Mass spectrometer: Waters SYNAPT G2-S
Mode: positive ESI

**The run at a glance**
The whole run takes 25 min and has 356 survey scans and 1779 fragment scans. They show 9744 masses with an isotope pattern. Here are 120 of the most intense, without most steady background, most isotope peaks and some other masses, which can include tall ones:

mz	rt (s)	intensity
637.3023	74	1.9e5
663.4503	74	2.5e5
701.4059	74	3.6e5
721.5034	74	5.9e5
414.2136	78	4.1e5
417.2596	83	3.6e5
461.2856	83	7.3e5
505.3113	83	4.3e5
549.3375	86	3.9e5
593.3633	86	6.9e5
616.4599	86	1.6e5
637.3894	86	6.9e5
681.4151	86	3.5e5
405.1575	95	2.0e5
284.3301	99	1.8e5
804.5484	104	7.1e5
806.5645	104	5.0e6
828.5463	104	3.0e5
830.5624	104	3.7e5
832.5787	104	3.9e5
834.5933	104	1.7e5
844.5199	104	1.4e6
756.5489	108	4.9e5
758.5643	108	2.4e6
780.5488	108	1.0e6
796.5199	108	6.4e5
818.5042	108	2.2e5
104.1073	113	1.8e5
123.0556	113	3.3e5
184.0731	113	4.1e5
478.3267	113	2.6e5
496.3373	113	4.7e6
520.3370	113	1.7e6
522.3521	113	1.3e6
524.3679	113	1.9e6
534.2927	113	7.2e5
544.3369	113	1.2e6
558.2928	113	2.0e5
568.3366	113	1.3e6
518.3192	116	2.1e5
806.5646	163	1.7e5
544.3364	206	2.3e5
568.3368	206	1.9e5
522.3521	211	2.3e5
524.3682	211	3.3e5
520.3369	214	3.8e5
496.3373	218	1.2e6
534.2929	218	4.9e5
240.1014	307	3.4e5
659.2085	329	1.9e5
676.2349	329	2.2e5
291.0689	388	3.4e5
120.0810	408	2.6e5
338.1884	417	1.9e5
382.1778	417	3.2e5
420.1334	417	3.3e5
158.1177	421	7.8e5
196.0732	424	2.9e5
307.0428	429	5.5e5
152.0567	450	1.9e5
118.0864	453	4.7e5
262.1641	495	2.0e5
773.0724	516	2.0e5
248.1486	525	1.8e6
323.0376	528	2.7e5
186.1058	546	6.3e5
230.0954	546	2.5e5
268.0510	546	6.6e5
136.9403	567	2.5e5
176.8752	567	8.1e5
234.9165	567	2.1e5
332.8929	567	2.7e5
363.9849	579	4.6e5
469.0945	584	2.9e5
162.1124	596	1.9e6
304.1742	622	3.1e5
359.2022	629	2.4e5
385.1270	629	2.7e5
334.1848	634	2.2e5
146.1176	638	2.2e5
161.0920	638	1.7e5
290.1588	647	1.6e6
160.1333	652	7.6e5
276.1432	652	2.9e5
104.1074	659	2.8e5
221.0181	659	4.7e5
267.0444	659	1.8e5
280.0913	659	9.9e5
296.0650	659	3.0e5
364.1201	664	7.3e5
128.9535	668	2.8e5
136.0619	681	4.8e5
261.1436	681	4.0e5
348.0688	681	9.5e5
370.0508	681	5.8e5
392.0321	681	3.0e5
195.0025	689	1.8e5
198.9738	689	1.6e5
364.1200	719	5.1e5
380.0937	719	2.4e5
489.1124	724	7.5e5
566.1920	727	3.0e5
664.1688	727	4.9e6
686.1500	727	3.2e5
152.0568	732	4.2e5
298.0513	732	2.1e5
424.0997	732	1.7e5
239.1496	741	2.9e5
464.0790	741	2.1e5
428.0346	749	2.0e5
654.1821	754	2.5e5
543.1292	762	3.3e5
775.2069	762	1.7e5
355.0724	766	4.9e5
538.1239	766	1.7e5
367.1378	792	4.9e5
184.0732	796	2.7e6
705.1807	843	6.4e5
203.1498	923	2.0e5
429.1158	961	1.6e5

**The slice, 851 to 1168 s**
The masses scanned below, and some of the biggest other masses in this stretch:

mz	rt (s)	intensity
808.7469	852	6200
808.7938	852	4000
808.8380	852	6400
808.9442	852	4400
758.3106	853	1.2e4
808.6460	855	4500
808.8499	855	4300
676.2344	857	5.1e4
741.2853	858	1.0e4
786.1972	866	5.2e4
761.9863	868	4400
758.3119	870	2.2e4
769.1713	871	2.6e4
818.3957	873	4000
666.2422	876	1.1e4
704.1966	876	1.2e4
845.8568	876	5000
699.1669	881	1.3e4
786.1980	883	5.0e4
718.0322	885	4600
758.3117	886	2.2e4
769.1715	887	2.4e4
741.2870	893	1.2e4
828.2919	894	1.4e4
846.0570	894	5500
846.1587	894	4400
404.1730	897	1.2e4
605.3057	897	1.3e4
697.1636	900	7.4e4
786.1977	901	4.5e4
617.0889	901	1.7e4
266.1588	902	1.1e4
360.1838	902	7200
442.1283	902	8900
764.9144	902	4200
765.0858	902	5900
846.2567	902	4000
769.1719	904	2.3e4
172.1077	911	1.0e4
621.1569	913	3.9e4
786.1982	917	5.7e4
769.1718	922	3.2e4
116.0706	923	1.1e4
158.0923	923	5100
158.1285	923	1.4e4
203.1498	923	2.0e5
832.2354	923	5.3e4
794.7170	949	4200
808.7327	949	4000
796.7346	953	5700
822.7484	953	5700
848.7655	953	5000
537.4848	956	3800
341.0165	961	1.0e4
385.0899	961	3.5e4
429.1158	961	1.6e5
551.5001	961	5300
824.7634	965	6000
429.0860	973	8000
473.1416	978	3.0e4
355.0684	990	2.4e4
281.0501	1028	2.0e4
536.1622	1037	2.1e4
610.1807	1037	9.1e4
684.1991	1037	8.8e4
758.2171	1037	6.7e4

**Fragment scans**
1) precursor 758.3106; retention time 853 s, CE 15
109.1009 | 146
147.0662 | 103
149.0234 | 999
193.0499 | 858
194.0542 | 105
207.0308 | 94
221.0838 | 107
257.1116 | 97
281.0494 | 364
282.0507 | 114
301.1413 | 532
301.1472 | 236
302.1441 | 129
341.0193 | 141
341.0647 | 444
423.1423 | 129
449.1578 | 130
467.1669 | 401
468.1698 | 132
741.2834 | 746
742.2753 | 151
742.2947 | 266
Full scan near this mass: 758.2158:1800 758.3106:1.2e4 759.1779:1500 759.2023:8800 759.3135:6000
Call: By mass alone: 109.1009 C8H13+. The spectrum may be mixed.

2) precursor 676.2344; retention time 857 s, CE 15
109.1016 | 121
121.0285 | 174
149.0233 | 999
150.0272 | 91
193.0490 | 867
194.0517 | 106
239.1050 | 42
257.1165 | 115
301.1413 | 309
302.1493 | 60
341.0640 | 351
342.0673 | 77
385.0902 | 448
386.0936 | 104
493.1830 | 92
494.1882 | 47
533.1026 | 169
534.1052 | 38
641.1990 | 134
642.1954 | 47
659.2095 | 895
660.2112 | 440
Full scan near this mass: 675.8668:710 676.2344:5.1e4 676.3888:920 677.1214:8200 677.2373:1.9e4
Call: By mass alone: 109.1016 C8H13+.

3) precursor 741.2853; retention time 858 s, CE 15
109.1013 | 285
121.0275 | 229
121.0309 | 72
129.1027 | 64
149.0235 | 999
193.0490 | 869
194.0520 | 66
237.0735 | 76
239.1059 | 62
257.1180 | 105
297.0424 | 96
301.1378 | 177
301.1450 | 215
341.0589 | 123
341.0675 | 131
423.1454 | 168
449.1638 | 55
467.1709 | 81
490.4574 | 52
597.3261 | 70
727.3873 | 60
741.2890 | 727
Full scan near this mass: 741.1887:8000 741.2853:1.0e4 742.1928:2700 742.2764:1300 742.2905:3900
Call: By mass alone: 129.1027 C6H13N2O+, 109.1013 C8H13+. The spectrum may be mixed.

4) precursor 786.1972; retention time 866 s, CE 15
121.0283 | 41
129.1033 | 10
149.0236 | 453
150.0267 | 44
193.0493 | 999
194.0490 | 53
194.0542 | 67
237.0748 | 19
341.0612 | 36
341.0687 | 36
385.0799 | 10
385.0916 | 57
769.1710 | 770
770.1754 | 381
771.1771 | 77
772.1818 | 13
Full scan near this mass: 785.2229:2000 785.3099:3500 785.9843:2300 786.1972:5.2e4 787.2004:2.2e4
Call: Tentatively O=C1OCCOC(=O)c2ccc(cc2)C(=O)OCCOC(=O)c2ccc(cc2)C(=O)OCCOC(=O)c2ccc(cc2)C(=O)OCCOC(=O)c2ccc1cc2 (C40H32O16, [M+NH4]+).
Structure candidates for C40H32O16 [M+NH4]+, most likely first: O=C1OCCOC(=O)c2ccc(cc2)C(=O)OCCOC(=O)c2ccc(cc2)C(=O)OCCOC(=O)c2ccc(cc2)C(=O)OCCOC(=O)c2ccc1cc2 0.53 | not listed 0.47
Peaks: 385.0916 = C20H17O8+ | 121.0283 = C7H5O2+

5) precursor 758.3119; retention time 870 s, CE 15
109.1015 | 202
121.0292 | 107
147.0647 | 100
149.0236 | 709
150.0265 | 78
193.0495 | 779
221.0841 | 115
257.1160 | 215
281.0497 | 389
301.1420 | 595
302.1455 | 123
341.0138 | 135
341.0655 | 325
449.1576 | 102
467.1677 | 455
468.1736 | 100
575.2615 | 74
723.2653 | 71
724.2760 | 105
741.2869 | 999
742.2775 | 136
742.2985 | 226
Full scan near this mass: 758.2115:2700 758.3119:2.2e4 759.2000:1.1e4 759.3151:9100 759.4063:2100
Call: By mass alone: 109.1015 C8H13+. The spectrum may be mixed.

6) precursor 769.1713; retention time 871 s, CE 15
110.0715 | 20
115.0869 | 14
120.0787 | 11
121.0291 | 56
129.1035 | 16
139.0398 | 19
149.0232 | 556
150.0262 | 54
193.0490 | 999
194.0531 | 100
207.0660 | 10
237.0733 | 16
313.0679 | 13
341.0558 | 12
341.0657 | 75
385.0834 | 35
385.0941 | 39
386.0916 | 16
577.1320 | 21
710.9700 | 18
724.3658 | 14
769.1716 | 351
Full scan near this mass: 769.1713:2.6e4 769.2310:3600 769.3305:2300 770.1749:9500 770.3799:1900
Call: Tentatively O=C1OCCOC(=O)c2ccc(cc2)C(=O)OCCOC(=O)c2ccc(cc2)C(=O)OCCOC(=O)c2ccc(cc2)C(=O)OCCOC(=O)c2ccc1cc2 (C40H32O16, [M+H]+). The spectrum may be mixed.
Structure candidates for C40H32O16 [M+H]+, most likely first: O=C1OCCOC(=O)c2ccc(cc2)C(=O)OCCOC(=O)c2ccc(cc2)C(=O)OCCOC(=O)c2ccc(cc2)C(=O)OCCOC(=O)c2ccc1cc2 0.54 | not listed 0.46
Peaks: 769.1716 = C40H33O16+ (precursor) | 341.0657 = C18H13O7+ | 121.0291 = C7H5O2+

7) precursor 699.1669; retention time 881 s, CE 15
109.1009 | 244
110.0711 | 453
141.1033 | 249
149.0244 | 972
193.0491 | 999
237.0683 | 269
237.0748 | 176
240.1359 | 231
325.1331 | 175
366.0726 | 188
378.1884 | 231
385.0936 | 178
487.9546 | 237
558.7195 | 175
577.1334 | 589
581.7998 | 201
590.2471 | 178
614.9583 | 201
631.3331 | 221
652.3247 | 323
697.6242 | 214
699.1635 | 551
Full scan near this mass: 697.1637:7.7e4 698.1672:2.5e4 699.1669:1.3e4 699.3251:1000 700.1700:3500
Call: By mass alone: 110.0711 C5H8N3+, 109.1009 C8H13+. Often a marker: 110.0711 (histidine immonium); isomers are possible. The spectrum may be mixed.

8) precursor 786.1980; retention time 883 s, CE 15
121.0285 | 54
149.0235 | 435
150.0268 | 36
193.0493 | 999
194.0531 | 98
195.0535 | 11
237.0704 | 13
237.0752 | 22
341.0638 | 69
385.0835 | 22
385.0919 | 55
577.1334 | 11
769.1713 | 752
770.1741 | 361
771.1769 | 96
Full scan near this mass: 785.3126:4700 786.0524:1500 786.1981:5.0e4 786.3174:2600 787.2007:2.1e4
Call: Best ion formula, uncertain: C40H36NO16+.
Peaks: 385.0919 = C20H17O8+ | 121.0285 = C7H5O2+

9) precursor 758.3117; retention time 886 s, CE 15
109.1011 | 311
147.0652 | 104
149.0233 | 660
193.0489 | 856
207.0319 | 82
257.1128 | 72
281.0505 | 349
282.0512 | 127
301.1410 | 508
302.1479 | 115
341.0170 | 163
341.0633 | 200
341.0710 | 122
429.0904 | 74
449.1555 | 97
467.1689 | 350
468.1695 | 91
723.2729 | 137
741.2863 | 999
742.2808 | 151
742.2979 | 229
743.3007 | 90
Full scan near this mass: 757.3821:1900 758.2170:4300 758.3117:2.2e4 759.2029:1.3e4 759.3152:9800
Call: By mass alone: 147.0652 C6H11O4+, 109.1011 C8H13+. The spectrum may be mixed.

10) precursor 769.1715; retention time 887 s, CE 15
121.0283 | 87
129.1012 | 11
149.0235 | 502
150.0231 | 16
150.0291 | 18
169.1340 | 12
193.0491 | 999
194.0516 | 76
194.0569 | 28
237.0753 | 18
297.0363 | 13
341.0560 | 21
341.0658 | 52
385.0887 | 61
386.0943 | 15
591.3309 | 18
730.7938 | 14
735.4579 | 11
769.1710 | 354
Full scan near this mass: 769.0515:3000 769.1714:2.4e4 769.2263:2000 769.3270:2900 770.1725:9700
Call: Tentatively O=C1OCCOC(=O)c2ccc(cc2)C(=O)OCCOC(=O)c2ccc(cc2)C(=O)OCCOC(=O)c2ccc(cc2)C(=O)OCCOC(=O)c2ccc1cc2 (C40H32O16, [M+H]+). The spectrum may be mixed.
Structure candidates for C40H32O16 [M+H]+, most likely first: O=C1OCCOC(=O)c2ccc(cc2)C(=O)OCCOC(=O)c2ccc(cc2)C(=O)OCCOC(=O)c2ccc(cc2)C(=O)OCCOC(=O)c2ccc1cc2 0.54 | not listed 0.46
Peaks: 769.1710 = C40H33O16+ (precursor) | 341.0658 = C18H13O7+ | 121.0283 = C7H5O2+

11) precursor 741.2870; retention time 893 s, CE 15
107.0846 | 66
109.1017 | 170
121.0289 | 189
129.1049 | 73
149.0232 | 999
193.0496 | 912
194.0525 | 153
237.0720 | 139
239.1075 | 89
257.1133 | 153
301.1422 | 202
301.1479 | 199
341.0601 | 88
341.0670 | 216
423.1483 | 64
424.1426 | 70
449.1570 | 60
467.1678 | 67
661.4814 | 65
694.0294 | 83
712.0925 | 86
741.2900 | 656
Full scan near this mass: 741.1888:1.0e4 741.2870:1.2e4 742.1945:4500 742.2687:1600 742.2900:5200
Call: By mass alone: 109.1017 C8H13+. The spectrum may be mixed.

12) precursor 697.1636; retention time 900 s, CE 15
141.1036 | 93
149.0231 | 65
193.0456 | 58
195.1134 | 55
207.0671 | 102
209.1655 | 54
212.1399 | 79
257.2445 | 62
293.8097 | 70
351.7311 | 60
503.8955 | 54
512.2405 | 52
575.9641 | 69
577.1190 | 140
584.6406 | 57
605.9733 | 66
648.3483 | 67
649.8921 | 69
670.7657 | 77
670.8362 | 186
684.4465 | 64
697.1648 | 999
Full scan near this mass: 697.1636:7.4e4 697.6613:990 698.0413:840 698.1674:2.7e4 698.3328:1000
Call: Unknown.

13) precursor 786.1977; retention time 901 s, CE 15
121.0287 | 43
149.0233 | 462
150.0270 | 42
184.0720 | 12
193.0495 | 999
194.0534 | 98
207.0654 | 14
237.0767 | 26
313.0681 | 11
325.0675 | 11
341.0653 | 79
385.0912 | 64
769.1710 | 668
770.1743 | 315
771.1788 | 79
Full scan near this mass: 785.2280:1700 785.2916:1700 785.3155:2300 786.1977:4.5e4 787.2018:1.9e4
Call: Best ion formula, uncertain: C40H36NO16+.
Peaks: 385.0912 = C20H17O8+ | 341.0653 = C18H13O7+ | 121.0287 = C7H5O2+

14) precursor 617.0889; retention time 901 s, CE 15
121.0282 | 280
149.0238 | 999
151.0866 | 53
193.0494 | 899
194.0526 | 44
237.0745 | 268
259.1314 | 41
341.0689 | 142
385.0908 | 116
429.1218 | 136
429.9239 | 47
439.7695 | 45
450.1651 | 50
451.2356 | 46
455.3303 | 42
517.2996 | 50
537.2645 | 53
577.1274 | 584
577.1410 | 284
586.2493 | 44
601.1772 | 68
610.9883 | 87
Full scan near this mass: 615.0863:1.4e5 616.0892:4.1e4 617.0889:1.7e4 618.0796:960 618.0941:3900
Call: By mass alone: 151.0866 C8H11N2O+, 121.0282 C7H5O2+.

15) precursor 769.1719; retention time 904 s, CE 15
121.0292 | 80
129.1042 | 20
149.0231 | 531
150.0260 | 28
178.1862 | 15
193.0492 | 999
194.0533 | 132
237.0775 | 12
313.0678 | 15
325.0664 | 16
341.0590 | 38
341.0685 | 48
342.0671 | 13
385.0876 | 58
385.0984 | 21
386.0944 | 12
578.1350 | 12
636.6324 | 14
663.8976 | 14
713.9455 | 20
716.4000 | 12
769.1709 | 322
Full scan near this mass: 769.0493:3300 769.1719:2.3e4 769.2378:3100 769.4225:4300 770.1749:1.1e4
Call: Tentatively O=C1OCCOC(=O)c2ccc(cc2)C(=O)OCCOC(=O)c2ccc(cc2)C(=O)OCCOC(=O)c2ccc(cc2)C(=O)OCCOC(=O)c2ccc1cc2 (C40H32O16, [M+H]+). The spectrum may be mixed.
Structure candidates for C40H32O16 [M+H]+, most likely first: O=C1OCCOC(=O)c2ccc(cc2)C(=O)OCCOC(=O)c2ccc(cc2)C(=O)OCCOC(=O)c2ccc(cc2)C(=O)OCCOC(=O)c2ccc1cc2 0.53 | not listed 0.47
Peaks: 769.1709 = C40H33O16+ (precursor) | 121.0292 = C7H5O2+

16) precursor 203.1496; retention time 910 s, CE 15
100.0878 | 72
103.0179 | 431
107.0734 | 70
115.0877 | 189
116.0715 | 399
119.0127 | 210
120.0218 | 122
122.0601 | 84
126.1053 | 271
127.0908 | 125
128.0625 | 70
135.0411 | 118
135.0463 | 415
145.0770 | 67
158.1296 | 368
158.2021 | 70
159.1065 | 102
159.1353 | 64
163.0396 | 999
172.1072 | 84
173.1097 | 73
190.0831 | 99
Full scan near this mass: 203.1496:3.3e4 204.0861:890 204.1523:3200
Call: Neutral losses: CH3NO to 158.1296.

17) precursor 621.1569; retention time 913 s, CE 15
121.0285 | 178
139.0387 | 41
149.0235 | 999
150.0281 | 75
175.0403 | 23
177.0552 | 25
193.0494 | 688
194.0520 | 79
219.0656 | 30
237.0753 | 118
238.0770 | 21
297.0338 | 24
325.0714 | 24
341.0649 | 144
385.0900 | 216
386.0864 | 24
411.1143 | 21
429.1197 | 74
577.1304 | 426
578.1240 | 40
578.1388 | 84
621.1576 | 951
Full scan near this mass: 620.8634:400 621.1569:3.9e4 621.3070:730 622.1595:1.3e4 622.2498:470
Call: Tentatively O=C1OCCOCCOC(=O)c2ccc(cc2)C(=O)OCCOC(=O)c2ccc(cc2)C(=O)OCCOC(=O)c2ccc1cc2 (C32H28O13, [M+H]+).
Structure candidates for C32H28O13 [M+H]+, most likely first: O=C1OCCOCCOC(=O)c2ccc(cc2)C(=O)OCCOC(=O)c2ccc(cc2)C(=O)OCCOC(=O)c2ccc1cc2 0.57 | not listed 0.43
Peaks: 621.1576 = C32H29O13+ (precursor) | 429.1197 = C22H21O9+ | 237.0753 = C12H13O5+ | 139.0387 = C7H7O3+ | 121.0285 = C7H5O2+

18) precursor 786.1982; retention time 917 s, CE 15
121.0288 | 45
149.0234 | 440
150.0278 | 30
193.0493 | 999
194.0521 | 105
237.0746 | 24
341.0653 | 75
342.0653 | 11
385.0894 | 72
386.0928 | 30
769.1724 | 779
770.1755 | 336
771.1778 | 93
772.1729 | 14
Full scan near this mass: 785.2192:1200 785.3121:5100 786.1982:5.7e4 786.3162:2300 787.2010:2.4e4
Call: Tentatively O=C1OCCOC(=O)c2ccc(cc2)C(=O)OCCOC(=O)c2ccc(cc2)C(=O)OCCOC(=O)c2ccc(cc2)C(=O)OCCOC(=O)c2ccc1cc2 (C40H32O16, [M+NH4]+).
Structure candidates for C40H32O16 [M+NH4]+, most likely first: O=C1OCCOC(=O)c2ccc(cc2)C(=O)OCCOC(=O)c2ccc(cc2)C(=O)OCCOC(=O)c2ccc(cc2)C(=O)OCCOC(=O)c2ccc1cc2 0.53 | not listed 0.47
Peaks: 341.0653 = C18H13O7+ | 121.0288 = C7H5O2+

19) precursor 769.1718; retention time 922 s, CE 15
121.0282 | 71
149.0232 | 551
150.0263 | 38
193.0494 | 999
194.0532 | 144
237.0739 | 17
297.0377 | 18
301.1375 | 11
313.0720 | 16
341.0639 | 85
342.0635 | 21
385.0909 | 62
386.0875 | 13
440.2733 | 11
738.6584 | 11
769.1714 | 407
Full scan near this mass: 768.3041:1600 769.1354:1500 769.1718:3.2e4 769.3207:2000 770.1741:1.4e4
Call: Tentatively O=C1OCCOC(=O)c2ccc(cc2)C(=O)OCCOC(=O)c2ccc(cc2)C(=O)OCCOC(=O)c2ccc(cc2)C(=O)OCCOC(=O)c2ccc1cc2 (C40H32O16, [M+H]+).
Structure candidates for C40H32O16 [M+H]+, most likely first: O=C1OCCOC(=O)c2ccc(cc2)C(=O)OCCOC(=O)c2ccc(cc2)C(=O)OCCOC(=O)c2ccc(cc2)C(=O)OCCOC(=O)c2ccc1cc2 0.54 | not listed 0.46
Peaks: 769.1714 = C40H33O16+ (precursor) | 121.0282 = C7H5O2+

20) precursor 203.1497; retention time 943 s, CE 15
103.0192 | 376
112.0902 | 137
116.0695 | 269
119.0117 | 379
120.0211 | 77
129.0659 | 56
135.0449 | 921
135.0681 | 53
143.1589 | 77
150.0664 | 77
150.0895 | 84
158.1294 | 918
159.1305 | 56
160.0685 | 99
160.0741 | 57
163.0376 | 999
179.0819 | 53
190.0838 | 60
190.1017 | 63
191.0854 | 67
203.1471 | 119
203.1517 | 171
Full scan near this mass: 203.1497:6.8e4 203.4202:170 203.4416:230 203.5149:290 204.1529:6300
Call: Neutral losses: CH3NO to 158.1294. By mass alone: 158.1294 C7H16N3O+, 129.0659 C5H9N2O2+.

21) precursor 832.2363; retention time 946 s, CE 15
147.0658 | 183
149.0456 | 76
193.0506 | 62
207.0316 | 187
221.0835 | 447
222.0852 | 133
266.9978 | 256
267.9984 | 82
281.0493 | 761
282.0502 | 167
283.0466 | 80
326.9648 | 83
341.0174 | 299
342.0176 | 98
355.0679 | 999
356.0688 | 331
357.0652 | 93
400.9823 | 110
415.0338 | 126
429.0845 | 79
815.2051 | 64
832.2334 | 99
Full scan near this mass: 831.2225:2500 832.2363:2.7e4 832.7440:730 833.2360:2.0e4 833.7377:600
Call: By mass alone: 149.0456 C6H5N4O+, 147.0658 C6H11O4+.

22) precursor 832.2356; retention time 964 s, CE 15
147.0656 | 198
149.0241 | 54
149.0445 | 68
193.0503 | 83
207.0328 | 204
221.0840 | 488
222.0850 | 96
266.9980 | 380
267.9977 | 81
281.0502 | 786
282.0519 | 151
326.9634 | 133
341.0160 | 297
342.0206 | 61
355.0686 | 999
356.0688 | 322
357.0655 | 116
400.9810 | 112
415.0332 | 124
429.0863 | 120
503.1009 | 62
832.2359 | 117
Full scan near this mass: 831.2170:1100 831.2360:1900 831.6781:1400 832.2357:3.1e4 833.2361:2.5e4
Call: By mass alone: 149.0445 C5H9O5+, 147.0656 C6H11O4+.

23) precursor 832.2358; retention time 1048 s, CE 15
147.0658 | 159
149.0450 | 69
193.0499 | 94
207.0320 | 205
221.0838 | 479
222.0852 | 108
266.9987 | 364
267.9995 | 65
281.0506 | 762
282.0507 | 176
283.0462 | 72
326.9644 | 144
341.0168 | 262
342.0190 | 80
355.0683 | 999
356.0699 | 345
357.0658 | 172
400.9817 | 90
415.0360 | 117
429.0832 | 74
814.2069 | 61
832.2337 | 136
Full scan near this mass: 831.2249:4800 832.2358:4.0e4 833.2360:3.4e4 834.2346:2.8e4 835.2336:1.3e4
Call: By mass alone: 149.0450 C5H9O5+, 147.0658 C6H11O4+.

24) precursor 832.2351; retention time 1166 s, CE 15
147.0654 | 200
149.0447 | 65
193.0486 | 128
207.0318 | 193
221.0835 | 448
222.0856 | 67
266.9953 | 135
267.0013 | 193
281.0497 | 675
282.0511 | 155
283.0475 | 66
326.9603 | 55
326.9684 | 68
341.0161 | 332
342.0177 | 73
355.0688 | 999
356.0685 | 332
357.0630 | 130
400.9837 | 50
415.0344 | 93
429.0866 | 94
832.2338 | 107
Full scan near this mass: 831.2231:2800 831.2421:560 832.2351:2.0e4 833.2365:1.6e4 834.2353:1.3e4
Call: By mass alone: 149.0447 C5H9O5+, 147.0654 C6H11O4+.

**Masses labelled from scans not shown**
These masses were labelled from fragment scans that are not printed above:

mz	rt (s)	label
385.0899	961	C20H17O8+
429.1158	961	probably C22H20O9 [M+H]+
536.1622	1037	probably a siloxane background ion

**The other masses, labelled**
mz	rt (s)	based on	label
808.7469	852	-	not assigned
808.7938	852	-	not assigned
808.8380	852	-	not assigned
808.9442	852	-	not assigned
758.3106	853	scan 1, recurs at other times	not assigned (perhaps background, or a peak's tail)
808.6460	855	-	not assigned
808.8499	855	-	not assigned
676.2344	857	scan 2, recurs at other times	not assigned (perhaps background, or a peak's tail)
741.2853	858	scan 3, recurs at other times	not assigned (perhaps background, or a peak's tail)
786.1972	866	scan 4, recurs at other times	tentatively O=C1OCCOC(=O)c2ccc(cc2)C(=O)OCCOC(=O)c2ccc(cc2)C(=O)OCCOC(=O)c2ccc(cc2)C(=O)OCCOC(=O)c2ccc1cc2, C40H32O16 [M+NH4]+, usually a lab contaminant (perhaps background, or a peak's tail)
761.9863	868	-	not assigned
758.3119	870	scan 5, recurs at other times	not assigned (perhaps background, or a peak's tail)
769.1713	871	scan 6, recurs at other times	tentatively O=C1OCCOC(=O)c2ccc(cc2)C(=O)OCCOC(=O)c2ccc(cc2)C(=O)OCCOC(=O)c2ccc(cc2)C(=O)OCCOC(=O)c2ccc1cc2, C40H32O16 [M+H]+ (the spectrum may be mixed), usually a lab contaminant (perhaps background, or a peak's tail)
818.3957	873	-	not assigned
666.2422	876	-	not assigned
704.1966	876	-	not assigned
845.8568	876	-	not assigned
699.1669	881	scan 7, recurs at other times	not assigned (perhaps background, or a peak's tail)
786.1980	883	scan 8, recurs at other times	tentatively C40H36NO16+ (perhaps background, or a peak's tail)
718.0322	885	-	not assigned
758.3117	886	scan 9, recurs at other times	not assigned (perhaps background, or a peak's tail)
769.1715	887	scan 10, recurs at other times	tentatively O=C1OCCOC(=O)c2ccc(cc2)C(=O)OCCOC(=O)c2ccc(cc2)C(=O)OCCOC(=O)c2ccc(cc2)C(=O)OCCOC(=O)c2ccc1cc2, C40H32O16 [M+H]+ (the spectrum may be mixed), usually a lab contaminant (perhaps background, or a peak's tail)
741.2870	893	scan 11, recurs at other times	not assigned (perhaps background, or a peak's tail)
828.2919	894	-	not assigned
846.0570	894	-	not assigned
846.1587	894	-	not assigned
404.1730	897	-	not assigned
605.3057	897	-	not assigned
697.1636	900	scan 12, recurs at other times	not assigned (perhaps background, or a peak's tail)
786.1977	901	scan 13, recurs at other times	tentatively C40H36NO16+ (perhaps background, or a peak's tail)
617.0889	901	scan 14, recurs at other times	not assigned (perhaps background, or a peak's tail)
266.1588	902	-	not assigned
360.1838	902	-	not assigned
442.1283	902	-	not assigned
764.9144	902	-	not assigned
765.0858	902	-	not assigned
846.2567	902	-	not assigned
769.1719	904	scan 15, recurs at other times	tentatively O=C1OCCOC(=O)c2ccc(cc2)C(=O)OCCOC(=O)c2ccc(cc2)C(=O)OCCOC(=O)c2ccc(cc2)C(=O)OCCOC(=O)c2ccc1cc2, C40H32O16 [M+H]+ (the spectrum may be mixed), usually a lab contaminant (perhaps background, or a peak's tail)
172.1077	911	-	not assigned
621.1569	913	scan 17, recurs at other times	tentatively O=C1OCCOCCOC(=O)c2ccc(cc2)C(=O)OCCOC(=O)c2ccc(cc2)C(=O)OCCOC(=O)c2ccc1cc2, C32H28O13 [M+H]+, usually a lab contaminant (perhaps background, or a peak's tail)
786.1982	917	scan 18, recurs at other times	tentatively O=C1OCCOC(=O)c2ccc(cc2)C(=O)OCCOC(=O)c2ccc(cc2)C(=O)OCCOC(=O)c2ccc(cc2)C(=O)OCCOC(=O)c2ccc1cc2, C40H32O16 [M+NH4]+, usually a lab contaminant (perhaps background, or a peak's tail)
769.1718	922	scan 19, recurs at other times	tentatively O=C1OCCOC(=O)c2ccc(cc2)C(=O)OCCOC(=O)c2ccc(cc2)C(=O)OCCOC(=O)c2ccc(cc2)C(=O)OCCOC(=O)c2ccc1cc2, C40H32O16 [M+H]+, usually a lab contaminant (perhaps background, or a peak's tail)
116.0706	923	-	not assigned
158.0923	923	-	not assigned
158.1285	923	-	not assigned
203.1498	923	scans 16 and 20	not assigned
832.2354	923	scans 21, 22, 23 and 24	not assigned
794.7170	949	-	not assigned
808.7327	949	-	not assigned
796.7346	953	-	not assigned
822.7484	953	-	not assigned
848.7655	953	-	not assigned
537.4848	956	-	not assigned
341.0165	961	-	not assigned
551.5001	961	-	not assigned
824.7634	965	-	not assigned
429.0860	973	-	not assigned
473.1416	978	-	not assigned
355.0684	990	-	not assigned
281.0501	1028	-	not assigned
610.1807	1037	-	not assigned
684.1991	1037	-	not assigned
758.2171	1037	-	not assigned